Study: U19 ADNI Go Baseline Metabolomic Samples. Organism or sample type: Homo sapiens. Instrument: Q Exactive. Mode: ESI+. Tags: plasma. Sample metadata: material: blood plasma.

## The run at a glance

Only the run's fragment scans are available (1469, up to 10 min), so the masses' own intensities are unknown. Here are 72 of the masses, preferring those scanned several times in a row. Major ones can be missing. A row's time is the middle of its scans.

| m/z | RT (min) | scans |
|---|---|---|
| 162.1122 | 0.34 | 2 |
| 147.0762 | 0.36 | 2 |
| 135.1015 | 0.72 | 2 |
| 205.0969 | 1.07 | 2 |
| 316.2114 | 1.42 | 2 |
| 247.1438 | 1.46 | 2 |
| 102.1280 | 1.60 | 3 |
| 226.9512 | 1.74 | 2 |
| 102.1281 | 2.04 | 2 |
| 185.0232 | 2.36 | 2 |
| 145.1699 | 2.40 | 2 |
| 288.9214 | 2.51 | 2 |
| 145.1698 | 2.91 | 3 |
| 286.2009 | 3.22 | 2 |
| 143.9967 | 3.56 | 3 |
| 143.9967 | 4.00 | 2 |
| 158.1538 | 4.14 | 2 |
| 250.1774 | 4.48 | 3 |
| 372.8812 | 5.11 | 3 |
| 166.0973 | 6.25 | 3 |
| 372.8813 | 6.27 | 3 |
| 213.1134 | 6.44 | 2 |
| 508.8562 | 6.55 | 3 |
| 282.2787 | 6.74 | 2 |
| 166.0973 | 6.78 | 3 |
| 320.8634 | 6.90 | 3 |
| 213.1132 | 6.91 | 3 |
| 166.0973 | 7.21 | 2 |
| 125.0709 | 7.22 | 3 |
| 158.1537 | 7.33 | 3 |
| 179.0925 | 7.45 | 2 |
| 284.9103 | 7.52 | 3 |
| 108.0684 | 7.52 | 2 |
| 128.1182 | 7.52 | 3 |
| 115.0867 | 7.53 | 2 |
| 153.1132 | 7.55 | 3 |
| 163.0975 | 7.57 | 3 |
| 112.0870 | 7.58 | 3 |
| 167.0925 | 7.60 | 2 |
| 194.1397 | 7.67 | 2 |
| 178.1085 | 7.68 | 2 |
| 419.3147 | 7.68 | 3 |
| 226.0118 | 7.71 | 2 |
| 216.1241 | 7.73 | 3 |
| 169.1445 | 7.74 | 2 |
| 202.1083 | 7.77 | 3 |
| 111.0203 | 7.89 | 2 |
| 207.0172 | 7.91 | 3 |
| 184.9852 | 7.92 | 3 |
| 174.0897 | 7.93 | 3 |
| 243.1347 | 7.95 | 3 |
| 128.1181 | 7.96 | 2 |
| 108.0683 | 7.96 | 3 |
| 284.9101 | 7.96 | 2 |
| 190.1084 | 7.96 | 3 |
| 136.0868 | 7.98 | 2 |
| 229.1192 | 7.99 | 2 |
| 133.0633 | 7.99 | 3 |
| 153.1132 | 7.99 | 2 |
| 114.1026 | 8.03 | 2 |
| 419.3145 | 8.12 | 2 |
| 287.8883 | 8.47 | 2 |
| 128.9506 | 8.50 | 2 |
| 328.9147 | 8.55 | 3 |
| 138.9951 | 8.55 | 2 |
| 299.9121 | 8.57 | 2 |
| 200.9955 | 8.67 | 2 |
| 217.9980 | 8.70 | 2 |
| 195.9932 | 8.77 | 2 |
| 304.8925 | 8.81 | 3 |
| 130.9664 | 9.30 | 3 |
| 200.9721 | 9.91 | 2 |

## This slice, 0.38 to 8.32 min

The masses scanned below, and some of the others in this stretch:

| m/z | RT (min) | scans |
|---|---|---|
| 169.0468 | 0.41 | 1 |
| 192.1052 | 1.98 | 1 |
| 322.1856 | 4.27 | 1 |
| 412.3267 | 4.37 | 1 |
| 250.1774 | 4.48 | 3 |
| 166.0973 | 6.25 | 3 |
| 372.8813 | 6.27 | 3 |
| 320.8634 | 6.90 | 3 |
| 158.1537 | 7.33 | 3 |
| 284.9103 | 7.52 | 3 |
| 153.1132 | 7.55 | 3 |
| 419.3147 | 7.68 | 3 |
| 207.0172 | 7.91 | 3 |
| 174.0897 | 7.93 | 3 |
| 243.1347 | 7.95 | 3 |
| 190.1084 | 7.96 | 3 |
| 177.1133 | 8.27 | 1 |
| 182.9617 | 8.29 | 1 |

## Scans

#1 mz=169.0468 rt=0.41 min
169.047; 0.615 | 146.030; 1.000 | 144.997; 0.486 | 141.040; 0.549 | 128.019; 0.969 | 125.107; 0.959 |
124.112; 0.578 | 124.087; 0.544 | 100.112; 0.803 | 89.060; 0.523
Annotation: Tentative composition C6H10NaO4+. The call may need more than this one scan. Much of the strong signal is not assigned to this ion.

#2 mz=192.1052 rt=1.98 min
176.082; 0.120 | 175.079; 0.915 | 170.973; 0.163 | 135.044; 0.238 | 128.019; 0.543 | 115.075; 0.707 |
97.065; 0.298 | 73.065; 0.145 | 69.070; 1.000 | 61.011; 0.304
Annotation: Tentative composition C8H18NO2S+. The call may need more than this one scan.
Peaks:
  61.011 = C2H5S+
  69.070 = C5H9+
  73.065 = C4H9O+
  97.065 = C6H9O+
  115.075 = C6H11O2+ (loss of C2H7NS)
  175.079 = C8H15O2S+ (loss of NH3)

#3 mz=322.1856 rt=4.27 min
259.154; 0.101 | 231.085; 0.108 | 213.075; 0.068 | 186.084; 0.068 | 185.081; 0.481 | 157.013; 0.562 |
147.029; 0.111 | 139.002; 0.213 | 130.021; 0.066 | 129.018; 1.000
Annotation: [M+NH4]+ of C14H24O7; a weak lead is 1,3-Dibutyl citrate, CCCCOC(=O)CC(O)(CC(=O)OCCCC)C(=O)O or something close to it. Class: Carboxylic acids and derivatives.
Possible structures for C14H24O7 [M+NH4]+ (probability):
  1,3-Dibutyl citrate, CCCCOC(=O)CC(O)(CC(=O)OCCCC)C(=O)O 28%
  5-butoxy-3-butoxycarbonyl-3-hydroxy-5-oxopentanoic acid, CCCCOC(=O)CC(O)(CC(=O)O)C(=O)OCCCC 9%
  none of these 63%
Peaks:
  129.018 = C5H5O4+
  147.029 = C5H7O5+
  157.013 = C6H5O5+
  259.154 = C13H23O5+ (loss of CH5NO2)

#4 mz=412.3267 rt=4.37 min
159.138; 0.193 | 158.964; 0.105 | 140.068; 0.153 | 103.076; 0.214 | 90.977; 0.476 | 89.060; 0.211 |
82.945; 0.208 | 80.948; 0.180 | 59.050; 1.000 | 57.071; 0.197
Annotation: Ion C20H46NO7+, likely [M+NH4]+ of C20H42O7; structure open.
Peaks:
  57.071 = C4H9+
  59.050 = C3H7O+
  89.060 = C4H9O2+
  103.076 = C5H11O2+
  159.138 = C9H19O2+

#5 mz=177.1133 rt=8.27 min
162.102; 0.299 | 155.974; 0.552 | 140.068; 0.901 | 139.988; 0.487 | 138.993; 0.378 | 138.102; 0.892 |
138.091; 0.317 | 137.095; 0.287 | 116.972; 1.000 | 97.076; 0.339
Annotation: Tentative composition C9H13N4+. This scan alone may not settle the call. Much of the strong signal is not assigned to this ion.

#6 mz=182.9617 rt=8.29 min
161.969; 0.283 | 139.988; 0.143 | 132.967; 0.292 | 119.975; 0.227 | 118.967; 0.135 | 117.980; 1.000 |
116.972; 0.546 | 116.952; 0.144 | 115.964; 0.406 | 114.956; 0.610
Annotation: Reads as inorganic or metal-containing ion.

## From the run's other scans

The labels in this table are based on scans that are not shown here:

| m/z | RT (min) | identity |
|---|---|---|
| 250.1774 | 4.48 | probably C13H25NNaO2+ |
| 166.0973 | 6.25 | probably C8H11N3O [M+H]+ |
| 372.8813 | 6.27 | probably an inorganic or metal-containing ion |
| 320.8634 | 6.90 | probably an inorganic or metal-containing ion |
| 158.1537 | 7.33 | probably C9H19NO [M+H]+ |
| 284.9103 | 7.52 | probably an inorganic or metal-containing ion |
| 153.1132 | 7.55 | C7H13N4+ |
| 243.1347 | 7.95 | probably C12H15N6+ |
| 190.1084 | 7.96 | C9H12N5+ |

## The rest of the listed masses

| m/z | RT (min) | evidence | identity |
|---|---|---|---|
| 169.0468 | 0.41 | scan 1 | tentatively C6H10NaO4+ (the spectrum may be mixed) |
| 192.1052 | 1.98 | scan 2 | tentatively C8H18NO2S+ |
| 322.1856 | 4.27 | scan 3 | tentatively 1,3-Dibutyl citrate or an isomer, C14H24O7 [M+NH4]+, usually a lab contaminant |
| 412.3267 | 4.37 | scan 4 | probably C20H42O7 [M+NH4]+ |
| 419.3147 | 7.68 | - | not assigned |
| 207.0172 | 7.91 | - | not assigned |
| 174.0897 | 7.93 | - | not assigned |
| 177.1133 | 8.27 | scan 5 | tentatively C9H13N4+ (the spectrum may be mixed) |
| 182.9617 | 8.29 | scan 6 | probably an inorganic or metal-containing ion |